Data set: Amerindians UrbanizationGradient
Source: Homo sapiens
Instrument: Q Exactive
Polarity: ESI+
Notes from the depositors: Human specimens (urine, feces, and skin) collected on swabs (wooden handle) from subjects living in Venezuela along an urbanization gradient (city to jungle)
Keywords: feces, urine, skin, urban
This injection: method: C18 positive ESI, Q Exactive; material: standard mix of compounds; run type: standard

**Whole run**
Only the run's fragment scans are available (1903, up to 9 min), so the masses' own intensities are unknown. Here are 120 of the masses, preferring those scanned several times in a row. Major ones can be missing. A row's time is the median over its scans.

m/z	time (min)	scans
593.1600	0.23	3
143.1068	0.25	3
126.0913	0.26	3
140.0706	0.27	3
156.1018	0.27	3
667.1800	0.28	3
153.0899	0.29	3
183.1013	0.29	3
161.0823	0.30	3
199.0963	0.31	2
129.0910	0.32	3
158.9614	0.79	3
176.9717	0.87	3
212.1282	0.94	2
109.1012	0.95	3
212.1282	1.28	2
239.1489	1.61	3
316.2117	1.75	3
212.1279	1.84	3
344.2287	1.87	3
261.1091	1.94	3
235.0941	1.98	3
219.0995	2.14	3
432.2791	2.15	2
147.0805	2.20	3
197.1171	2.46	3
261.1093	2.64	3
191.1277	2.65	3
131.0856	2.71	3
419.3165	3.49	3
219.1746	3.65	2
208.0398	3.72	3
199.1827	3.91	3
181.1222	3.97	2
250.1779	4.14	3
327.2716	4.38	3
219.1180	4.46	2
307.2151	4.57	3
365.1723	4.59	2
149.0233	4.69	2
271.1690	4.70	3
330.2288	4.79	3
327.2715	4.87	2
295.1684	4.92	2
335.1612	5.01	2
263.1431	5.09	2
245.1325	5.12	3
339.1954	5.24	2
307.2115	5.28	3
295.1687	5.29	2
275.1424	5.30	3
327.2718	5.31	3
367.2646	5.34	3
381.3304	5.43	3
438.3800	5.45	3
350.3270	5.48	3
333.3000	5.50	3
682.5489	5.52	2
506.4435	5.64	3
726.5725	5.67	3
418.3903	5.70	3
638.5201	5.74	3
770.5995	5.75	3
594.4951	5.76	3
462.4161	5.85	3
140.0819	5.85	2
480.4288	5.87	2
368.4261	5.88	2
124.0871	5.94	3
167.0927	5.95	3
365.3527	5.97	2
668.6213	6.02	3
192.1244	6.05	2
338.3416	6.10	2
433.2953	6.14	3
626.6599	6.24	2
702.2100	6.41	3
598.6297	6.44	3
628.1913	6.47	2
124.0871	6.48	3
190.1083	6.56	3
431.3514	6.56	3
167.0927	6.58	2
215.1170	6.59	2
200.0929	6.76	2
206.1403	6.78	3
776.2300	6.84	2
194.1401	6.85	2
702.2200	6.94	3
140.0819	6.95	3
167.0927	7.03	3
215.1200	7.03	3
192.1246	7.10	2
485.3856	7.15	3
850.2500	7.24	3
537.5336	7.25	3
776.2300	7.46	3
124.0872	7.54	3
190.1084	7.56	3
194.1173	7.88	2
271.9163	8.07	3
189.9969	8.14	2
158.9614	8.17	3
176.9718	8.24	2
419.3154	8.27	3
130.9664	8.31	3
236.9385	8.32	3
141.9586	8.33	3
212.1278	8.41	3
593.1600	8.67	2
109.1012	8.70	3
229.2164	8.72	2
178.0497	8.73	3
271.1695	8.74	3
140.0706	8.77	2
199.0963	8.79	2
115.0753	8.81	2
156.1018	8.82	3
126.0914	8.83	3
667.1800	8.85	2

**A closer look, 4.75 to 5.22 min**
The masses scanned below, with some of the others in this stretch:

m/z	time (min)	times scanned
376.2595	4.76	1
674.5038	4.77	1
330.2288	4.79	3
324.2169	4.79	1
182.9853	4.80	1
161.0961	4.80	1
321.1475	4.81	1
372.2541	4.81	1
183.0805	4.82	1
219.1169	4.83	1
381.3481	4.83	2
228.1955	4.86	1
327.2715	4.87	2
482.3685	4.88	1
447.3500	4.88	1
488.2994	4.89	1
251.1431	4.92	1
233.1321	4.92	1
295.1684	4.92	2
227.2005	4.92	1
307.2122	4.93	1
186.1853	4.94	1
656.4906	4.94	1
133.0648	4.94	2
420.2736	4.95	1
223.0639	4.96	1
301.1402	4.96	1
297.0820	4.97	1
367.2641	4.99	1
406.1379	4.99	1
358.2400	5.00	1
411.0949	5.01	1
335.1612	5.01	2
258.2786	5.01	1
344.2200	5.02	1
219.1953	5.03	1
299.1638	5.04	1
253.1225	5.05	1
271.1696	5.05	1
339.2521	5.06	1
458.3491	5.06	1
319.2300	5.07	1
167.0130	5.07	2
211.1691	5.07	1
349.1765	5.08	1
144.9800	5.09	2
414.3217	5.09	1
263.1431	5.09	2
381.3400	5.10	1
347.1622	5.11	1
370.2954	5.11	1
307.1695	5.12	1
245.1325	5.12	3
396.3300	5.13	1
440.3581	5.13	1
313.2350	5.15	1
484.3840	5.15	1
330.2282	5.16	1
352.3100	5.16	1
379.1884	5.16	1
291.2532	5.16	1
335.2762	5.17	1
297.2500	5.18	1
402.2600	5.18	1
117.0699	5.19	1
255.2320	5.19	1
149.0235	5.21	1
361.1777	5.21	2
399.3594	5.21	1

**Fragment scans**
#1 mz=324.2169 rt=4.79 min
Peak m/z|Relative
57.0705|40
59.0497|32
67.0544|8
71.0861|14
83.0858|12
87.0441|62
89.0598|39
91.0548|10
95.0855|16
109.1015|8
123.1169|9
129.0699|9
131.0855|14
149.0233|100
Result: Likely formula C18H26O4 ([M+NH4]+, ion C18H30NO4+). Confidence 0.72.
Peak assignments:
149.0233 C8H5O3+
131.0855 C10H11+
129.0699 C10H9+
123.1169 C9H15+
109.1015 C8H13+
95.0855 C7H11+
91.0548 C7H7+
87.0441 C4H7O2+
83.0858 C6H11+
71.0861 C5H11+
67.0544 C5H7+
59.0497 C3H7O+
57.0705 C4H9+

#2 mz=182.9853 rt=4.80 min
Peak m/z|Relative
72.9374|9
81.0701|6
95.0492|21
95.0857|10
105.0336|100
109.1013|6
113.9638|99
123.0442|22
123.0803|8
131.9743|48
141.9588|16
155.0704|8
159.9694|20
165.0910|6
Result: Likely inorganic or metal-containing ion. Confidence 0.80.

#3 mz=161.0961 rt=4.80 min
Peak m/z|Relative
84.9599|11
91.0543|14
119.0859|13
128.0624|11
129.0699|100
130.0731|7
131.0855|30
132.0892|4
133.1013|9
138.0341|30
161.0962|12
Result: Ion formula C11H13O+; adduct and structure open. Confidence 0.97.
Peak assignments:
161.0962 C11H13O+ (precursor)
133.1013 C10H13+ loss of CO
131.0855 C10H11+ loss of CH2O
129.0699 C10H9+ loss of CH4O
128.0624 C10H8+•
119.0859 C9H11+ loss of C2H2O
91.0543 C7H7+ loss of C4H6O

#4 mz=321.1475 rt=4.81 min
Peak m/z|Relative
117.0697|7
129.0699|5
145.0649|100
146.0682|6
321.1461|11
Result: Ranked ion formulas (unconfirmed): C21H21O3+ 0.38; C13H25N2O5S+ 0.26. Small ions: 129.0699 C10H9+, 117.0697 C9H9+.

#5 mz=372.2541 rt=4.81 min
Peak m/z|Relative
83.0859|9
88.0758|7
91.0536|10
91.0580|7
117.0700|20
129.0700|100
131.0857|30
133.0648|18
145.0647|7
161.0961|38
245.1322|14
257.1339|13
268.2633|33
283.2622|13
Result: Tentative composition C23H34NO3+. Confidence 0.82.
Peak assignments:
161.0961 C11H13O+
145.0647 C10H9O+
133.0648 C9H9O+
131.0857 C10H11+
129.0700 C10H9+
117.0700 C9H9+
91.0536 C7H7+
88.0758 C4H10NO+
83.0859 C6H11+

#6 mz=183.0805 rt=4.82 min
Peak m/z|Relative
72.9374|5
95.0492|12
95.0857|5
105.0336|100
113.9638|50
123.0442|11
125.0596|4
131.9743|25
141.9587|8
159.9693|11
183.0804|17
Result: C13H10O, seen as [M+H]+; assigned to Benzophenone, O=C(c1ccccc1)c1ccccc1. Confidence 0.95. Likely class: Benzene and substituted derivatives.
Peak assignments:
183.0804 C13H11O+ (precursor)
105.0336 C7H5O+ benzoyl
95.0492 C6H7O+ loss of C7H4
Structure candidates for C13H10O [M+H]+, most likely first:
Benzophenone, O=C(c1ccccc1)c1ccccc1 95%
something else 5%

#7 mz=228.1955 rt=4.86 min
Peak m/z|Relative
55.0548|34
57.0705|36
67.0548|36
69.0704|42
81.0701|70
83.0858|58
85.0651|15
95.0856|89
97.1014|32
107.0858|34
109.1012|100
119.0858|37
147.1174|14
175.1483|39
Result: Ion formula C13H26NO2+; adduct and structure open. Confidence 1.00.
Peak assignments:
175.1483 C13H19+ loss of 2 H2O + NH3
147.1174 C11H15+
119.0858 C9H11+
109.1012 C8H13+
107.0858 C8H11+
97.1014 C7H13+
95.0856 C7H11+
85.0651 C5H9O+
83.0858 C6H11+
81.0701 C6H9+
69.0704 C5H9+
67.0548 C5H7+
57.0705 C4H9+
55.0548 C4H7+

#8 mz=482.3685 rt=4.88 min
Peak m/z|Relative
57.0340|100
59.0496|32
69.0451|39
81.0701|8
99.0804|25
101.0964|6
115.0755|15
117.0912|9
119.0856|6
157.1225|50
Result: Tentative composition C24H52NO8+. Confidence 0.69.
Peak assignments:
157.1225 C9H17O2+
119.0856 C9H11+
117.0912 C6H13O2+
115.0755 C6H11O2+
101.0964 C6H13O+
99.0804 C6H11O+
81.0701 C6H9+
59.0496 C3H7O+
57.0340 C3H5O+
Structure candidates for C24H48O8 [M+NH4]+, most likely first:
C=CCOCC(C)OCC(C)OCC(C)OCC(C)OCC(C)OCC(C)OCC(C)O (in silico) 15%
something else 85%

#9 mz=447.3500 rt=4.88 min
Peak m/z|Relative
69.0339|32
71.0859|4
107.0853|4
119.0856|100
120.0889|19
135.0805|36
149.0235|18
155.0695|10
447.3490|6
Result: Ranked ion formulas (unconfirmed): C25H51O4S+ 0.38. Small ions: 119.0856 C9H11+, 69.0339 C4H5O+.

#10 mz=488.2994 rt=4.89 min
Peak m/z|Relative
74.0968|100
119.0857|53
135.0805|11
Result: Ranked ion formulas (unconfirmed): C21H47NO9P+ 0.39; C28H42NO6+ 0.30. Small ions: 119.0857 C9H11+, 74.0968 C4H12N+.

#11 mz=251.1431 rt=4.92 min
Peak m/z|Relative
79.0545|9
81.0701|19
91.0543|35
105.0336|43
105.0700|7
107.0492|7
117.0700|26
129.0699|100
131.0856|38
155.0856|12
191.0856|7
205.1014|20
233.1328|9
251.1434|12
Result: Ion formula C18H19O+; adduct and structure open. Confidence 0.99.
Peak assignments:
251.1434 C18H19O+ (precursor)
233.1328 C18H17+ loss of H2O
205.1014 C16H13+ loss of C2H6O
191.0856 C15H11+ loss of C3H8O
155.0856 C12H11+ loss of C6H8O
131.0856 C10H11+
129.0699 C10H9+
117.0700 C9H9+
107.0492 C7H7O+
105.0700 C8H9+
105.0336 C7H5O+
91.0543 C7H7+
81.0701 C6H9+
79.0545 C6H7+

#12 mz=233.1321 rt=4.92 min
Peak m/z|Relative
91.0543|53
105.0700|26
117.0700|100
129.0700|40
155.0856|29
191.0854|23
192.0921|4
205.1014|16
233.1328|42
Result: Ion formula C18H17+; adduct and structure open. Confidence 1.00.
Peak assignments:
233.1328 C18H17+ (precursor)
205.1014 C16H13+ loss of C2H4
191.0854 C15H11+ loss of C3H6
155.0856 C12H11+ loss of C6H6
129.0700 C10H9+
117.0700 C9H9+
105.0700 C8H9+
91.0543 C7H7+

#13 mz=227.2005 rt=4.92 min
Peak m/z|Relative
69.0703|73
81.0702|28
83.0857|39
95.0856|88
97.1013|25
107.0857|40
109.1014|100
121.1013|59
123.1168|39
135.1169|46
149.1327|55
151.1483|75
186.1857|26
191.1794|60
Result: Ion formula C14H27O2+; adduct and structure open. Confidence 1.00.
Peak assignments:
191.1794 C14H23+ loss of 2 H2O
151.1483 C11H19+ loss of C3H8O2
149.1327 C11H17+
123.1168 C9H15+
121.1013 C9H13+
109.1014 C8H13+
107.0857 C8H11+
97.1013 C7H13+
95.0856 C7H11+
83.0857 C6H11+
81.0702 C6H9+
69.0703 C5H9+

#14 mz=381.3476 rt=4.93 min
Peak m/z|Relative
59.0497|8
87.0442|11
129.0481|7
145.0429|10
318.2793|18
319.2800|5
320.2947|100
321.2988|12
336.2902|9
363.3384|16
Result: Ion formula C23H45N2O2+; adduct and structure open. Confidence 0.99.
Peak assignments:
363.3384 C23H43N2O+ loss of H2O
336.2902 C21H38NO2+ loss of C2H7N
320.2947 C21H38NO+ loss of C2H7NO
318.2793 C21H36NO+
87.0442 C4H7O2+
59.0497 C3H7O+

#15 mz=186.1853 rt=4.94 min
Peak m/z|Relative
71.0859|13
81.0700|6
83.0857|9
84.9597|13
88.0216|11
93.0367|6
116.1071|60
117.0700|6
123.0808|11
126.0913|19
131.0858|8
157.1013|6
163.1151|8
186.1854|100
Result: Likely formula C11H23NO ([M+H]+, ion C11H24NO+).

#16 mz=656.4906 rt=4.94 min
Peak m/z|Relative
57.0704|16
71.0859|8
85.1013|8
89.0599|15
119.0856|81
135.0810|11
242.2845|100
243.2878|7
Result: Ranked ion formulas (unconfirmed): C40H66NO6+ 0.44; C37H70NO6S+ 0.18. Small ions: 135.0810 C9H11O+, 119.0856 C9H11+, 89.0599 C4H9O2+, 85.1013 C6H13+, 71.0859 C5H11+, 57.0704 C4H9+. Often a marker: 89.0599 (polyethylene glycol unit); isomers are possible.

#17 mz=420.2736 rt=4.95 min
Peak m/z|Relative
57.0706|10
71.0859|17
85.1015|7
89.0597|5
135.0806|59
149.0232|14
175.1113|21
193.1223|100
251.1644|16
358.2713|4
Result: [M+NH4]+ of C24H34O5; best candidate, uncertain: CC(O)COc1ccc(C(C)(C)c2ccc(OCC(C)OCC(C)O)cc2)cc1. Confidence 0.70. Likely class: Benzene and substituted derivatives.
Peak assignments:
251.1644 C15H23O3+
193.1223 C12H17O2+
175.1113 C12H15O+
149.0232 C8H5O3+
135.0806 C9H11O+
85.1015 C6H13+
71.0859 C5H11+
57.0706 C4H9+
Structure candidates for C24H34O5 [M+NH4]+, most likely first:
CC(O)COc1ccc(C(C)(C)c2ccc(OCC(C)OCC(C)O)cc2)cc1 70%
something else 30%

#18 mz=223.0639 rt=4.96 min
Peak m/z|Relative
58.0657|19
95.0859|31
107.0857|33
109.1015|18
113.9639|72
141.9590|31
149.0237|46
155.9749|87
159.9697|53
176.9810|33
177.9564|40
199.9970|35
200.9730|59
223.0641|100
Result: Likely inorganic or metal-containing ion. This scan alone may not settle the call. Confidence 0.78.

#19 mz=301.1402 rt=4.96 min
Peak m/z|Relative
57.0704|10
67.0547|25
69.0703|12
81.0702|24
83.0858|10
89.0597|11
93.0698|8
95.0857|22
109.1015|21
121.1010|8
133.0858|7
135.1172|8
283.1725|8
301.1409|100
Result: Tentative composition C16H22NaO4+. This scan alone may not settle the call. Confidence 0.51.
Peak assignments:
301.1409 C16H22NaO4+ (precursor)
135.1172 C10H15+
121.1010 C9H13+
109.1015 C8H13+
95.0857 C7H11+
93.0698 C7H9+
83.0858 C6H11+
81.0702 C6H9+
69.0703 C5H9+
67.0547 C5H7+
57.0704 C4H9+

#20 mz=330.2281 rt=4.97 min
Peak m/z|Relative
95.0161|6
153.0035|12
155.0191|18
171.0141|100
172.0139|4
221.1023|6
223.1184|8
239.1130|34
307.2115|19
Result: Tentative composition C17H32NO5+. This scan alone may not settle the call. Much of the strong signal is not assigned to this ion.

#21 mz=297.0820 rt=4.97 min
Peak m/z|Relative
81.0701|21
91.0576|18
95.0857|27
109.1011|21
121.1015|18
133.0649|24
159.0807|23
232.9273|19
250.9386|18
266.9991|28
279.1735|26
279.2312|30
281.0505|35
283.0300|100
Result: Likely metal adduct ion. Confidence 0.80.

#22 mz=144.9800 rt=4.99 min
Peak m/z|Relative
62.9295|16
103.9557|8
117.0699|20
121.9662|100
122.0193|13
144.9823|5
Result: Likely inorganic or metal-containing ion. Confidence 0.80.

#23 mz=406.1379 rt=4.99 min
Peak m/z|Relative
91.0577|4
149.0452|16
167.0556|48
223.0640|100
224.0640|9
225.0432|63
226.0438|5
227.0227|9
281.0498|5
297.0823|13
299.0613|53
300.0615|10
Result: Likely siloxane background ion. Confidence 0.95.

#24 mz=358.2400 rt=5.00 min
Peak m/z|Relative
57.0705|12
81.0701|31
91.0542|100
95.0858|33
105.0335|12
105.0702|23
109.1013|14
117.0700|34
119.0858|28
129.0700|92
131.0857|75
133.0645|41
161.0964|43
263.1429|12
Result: Likely formula C22H28O3 ([M+NH4]+, ion C22H32NO3+). Confidence 0.83.
Peak assignments:
263.1429 C19H19O+
161.0964 C11H13O+
133.0645 C9H9O+
131.0857 C10H11+
129.0700 C10H9+
119.0858 C9H11+
117.0700 C9H9+
109.1013 C8H13+
105.0702 C8H9+
105.0335 C7H5O+
95.0858 C7H11+
91.0542 C7H7+
81.0701 C6H9+
57.0705 C4H9+

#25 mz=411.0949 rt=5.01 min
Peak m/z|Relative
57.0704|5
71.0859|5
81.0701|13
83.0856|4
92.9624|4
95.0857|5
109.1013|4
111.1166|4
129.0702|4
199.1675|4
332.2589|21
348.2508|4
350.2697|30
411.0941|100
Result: Small ions: 129.0702 C10H9+, 111.1166 C8H15+, 109.1013 C8H13+, 95.0857 C7H11+, 83.0856 C6H11+, 81.0701 C6H9+, 71.0859 C5H11+, 57.0704 C4H9+.

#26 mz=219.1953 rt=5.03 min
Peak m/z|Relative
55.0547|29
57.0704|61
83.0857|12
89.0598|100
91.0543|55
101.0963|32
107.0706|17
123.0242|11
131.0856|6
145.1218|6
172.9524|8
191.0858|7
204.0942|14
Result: Likely formula C12H26O3 ([M+H]+, ion C12H27O3+). Confidence 0.98. Likely class: Organooxygen compounds.
Peak assignments:
145.1218 C8H17O2+ loss of C4H10O
107.0706 C4H11O3+
101.0963 C6H13O+
83.0857 C6H11+
57.0704 C4H9+
55.0547 C4H7+
Structure candidates for C12H26O3 [M+H]+, most likely first:
1-[2-(2-butoxyethoxy)ethoxy]butane, CCCCOCCOCCOCCCC 38%
something else 62%

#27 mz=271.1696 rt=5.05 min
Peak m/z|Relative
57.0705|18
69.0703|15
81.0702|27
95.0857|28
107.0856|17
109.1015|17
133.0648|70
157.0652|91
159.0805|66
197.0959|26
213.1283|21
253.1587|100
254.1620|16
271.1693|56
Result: Formula C18H22O2, ion [M+H]+. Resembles Estrone (c12cc(O)ccc1C1CCC3(C)C(=O)CCC3C1CC2) but not peak for peak; possibly an isomer. Belongs to Lipids and lipid-like molecules > Steroids and steroid derivatives.
Peak assignments:
271.1693 C18H23O2+ (precursor)
253.1587 C18H21O+ loss of H2O
213.1283 C15H17O+ loss of C3H6O
197.0959 C14H13O+ loss of C4H10O
159.0805 C11H11O+
157.0652 C11H9O+
133.0648 C9H9O+
109.1015 C8H13+
107.0856 C8H11+
95.0857 C7H11+
81.0702 C6H9+

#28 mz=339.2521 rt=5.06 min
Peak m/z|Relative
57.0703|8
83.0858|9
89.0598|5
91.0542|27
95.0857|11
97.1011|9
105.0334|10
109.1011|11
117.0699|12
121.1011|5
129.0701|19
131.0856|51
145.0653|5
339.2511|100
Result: Ion formula C20H35O4+; adduct and structure open. Confidence 1.00.
Peak assignments:
339.2511 C20H35O4+ (precursor)
145.0653 C10H9O+
131.0856 C10H11+
129.0701 C10H9+
121.1011 C9H13+
117.0699 C9H9+
109.1011 C8H13+
105.0334 C7H5O+
97.1011 C7H13+
95.0857 C7H11+
91.0542 C7H7+
83.0858 C6H11+
57.0703 C4H9+

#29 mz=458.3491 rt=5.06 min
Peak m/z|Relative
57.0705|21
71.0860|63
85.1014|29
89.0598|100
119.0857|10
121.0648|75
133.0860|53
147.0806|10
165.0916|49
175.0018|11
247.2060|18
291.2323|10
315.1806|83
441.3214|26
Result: Likely formula C25H44O6 ([M+NH4]+, ion C25H48NO6+). Confidence 0.97. Likely class: Benzene and substituted derivatives.
Peak assignments:
441.3214 C25H45O6+ loss of NH3
315.1806 C16H27O6+
247.2060 C17H27O+
165.0916 C10H13O2+
147.0806 C10H11O+
121.0648 C8H9O+
119.0857 C9H11+
85.1014 C6H13+
71.0860 C5H11+
57.0705 C4H9+
Structure candidates for C25H44O6 [M+NH4]+, most likely first:
CCCCCCC(C)(C)c1ccc(OCCOCCOCCOCCOCCO)cc1 28%
CCCCCCCCCc1ccc(OCCOCCOCCOCCOCCO)cc1 14%
something else 58%

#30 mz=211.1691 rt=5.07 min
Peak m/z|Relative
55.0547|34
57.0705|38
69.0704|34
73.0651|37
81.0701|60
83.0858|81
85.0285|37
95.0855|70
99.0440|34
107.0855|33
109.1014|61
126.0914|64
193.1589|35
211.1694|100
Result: Ion formula C13H23O2+; adduct and structure open. Confidence 1.00.
Peak assignments:
211.1694 C13H23O2+ (precursor)
193.1589 C13H21O+ loss of H2O
109.1014 C8H13+
107.0855 C8H11+
99.0440 C5H7O2+
95.0855 C7H11+
85.0285 C4H5O2+
83.0858 C6H11+
81.0701 C6H9+
73.0651 C4H9O+
69.0704 C5H9+
57.0705 C4H9+
55.0547 C4H7+

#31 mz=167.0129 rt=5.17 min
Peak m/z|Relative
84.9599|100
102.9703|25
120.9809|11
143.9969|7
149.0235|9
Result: Probably not a sample metabolite as such: calcium adduct ion, CaC5H7N2O2+. Confidence 0.89.

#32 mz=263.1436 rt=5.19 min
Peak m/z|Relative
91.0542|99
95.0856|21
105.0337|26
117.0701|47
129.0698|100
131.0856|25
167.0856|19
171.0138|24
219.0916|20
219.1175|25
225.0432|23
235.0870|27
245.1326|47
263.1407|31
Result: Ion formula C19H19O+; adduct and structure open. Confidence 1.00.
Peak assignments:
263.1407 C19H19O+ (precursor)
245.1326 C19H17+ loss of H2O
219.1175 C17H15+ loss of C2H4O
167.0856 C13H11+ loss of C6H8O
131.0856 C10H11+
129.0698 C10H9+
117.0701 C9H9+
105.0337 C7H5O+
95.0856 C7H11+
91.0542 C7H7+

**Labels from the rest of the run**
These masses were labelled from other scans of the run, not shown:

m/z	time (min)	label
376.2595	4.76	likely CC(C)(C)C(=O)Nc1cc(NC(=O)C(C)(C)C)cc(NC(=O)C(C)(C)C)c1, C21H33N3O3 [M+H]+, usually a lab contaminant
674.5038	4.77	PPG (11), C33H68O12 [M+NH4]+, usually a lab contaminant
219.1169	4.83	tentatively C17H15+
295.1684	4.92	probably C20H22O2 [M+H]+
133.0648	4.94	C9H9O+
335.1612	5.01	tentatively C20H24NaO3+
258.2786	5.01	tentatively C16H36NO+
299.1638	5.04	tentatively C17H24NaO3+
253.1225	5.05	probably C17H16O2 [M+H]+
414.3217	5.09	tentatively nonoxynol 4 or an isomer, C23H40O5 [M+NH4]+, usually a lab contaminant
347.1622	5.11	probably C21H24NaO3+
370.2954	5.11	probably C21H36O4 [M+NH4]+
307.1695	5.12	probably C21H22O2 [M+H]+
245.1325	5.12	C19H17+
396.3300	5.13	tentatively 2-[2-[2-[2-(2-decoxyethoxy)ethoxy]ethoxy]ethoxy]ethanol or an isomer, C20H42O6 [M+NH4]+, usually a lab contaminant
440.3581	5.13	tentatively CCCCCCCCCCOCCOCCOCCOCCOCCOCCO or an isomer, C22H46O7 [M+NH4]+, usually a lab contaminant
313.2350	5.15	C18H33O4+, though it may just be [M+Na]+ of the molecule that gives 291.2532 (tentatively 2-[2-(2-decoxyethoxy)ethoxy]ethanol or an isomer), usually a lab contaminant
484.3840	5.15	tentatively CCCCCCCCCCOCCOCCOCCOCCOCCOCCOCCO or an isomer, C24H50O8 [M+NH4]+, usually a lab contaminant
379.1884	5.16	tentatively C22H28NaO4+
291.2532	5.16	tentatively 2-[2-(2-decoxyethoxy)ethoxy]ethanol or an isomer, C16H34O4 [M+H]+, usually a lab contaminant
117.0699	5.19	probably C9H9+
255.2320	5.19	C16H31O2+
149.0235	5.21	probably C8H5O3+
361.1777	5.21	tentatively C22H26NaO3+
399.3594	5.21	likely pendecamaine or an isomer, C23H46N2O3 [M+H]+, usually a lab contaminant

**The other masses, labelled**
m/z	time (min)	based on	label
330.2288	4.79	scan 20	tentatively C17H32NO5+ (the spectrum may be mixed)
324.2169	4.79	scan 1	probably C18H26O4 [M+NH4]+
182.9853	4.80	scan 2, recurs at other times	probably an inorganic or metal-containing ion (perhaps background, or a peak's tail)
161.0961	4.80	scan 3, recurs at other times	C11H13O+ (perhaps background, or a peak's tail)
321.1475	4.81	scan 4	unlabelled
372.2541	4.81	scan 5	tentatively C23H34NO3+
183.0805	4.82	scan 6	Benzophenone, C13H10O [M+H]+, usually a lab contaminant
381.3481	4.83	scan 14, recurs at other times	C23H45N2O2+ (perhaps background, or a peak's tail)
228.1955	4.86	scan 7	C13H26NO2+
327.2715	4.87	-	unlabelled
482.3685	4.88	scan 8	tentatively C24H52NO8+
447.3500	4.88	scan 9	unlabelled
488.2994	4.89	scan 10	unlabelled
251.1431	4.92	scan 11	C18H19O+
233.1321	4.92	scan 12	C18H17+
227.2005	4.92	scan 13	C14H27O2+
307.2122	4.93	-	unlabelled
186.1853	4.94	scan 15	probably C11H23NO [M+H]+
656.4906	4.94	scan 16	unlabelled
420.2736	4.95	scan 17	tentatively CC(O)COc1ccc(C(C)(C)c2ccc(OCC(C)OCC(C)O)cc2)cc1, C24H34O5 [M+NH4]+, usually a lab contaminant
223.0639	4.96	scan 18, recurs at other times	probably an inorganic or metal-containing ion (perhaps background, or a peak's tail)
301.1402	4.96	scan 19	tentatively C16H22NaO4+
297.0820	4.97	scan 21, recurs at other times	probably a metal adduct ion (perhaps background, or a peak's tail)
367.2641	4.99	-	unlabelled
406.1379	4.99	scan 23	probably a siloxane background ion
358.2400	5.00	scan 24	probably C22H28O3 [M+NH4]+
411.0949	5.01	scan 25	unlabelled
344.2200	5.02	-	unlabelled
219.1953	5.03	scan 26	probably C12H26O3 [M+H]+
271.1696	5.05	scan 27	tentatively Estrone or an isomer, C18H22O2 [M+H]+
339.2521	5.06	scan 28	C20H35O4+
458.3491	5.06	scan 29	probably C25H44O6 [M+NH4]+
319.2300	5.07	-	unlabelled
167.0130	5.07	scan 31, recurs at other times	probably a calcium adduct ion (perhaps background, or a peak's tail)
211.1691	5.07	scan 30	C13H23O2+
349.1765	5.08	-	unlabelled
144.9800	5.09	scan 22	probably an inorganic or metal-containing ion
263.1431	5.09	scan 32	C19H19O+
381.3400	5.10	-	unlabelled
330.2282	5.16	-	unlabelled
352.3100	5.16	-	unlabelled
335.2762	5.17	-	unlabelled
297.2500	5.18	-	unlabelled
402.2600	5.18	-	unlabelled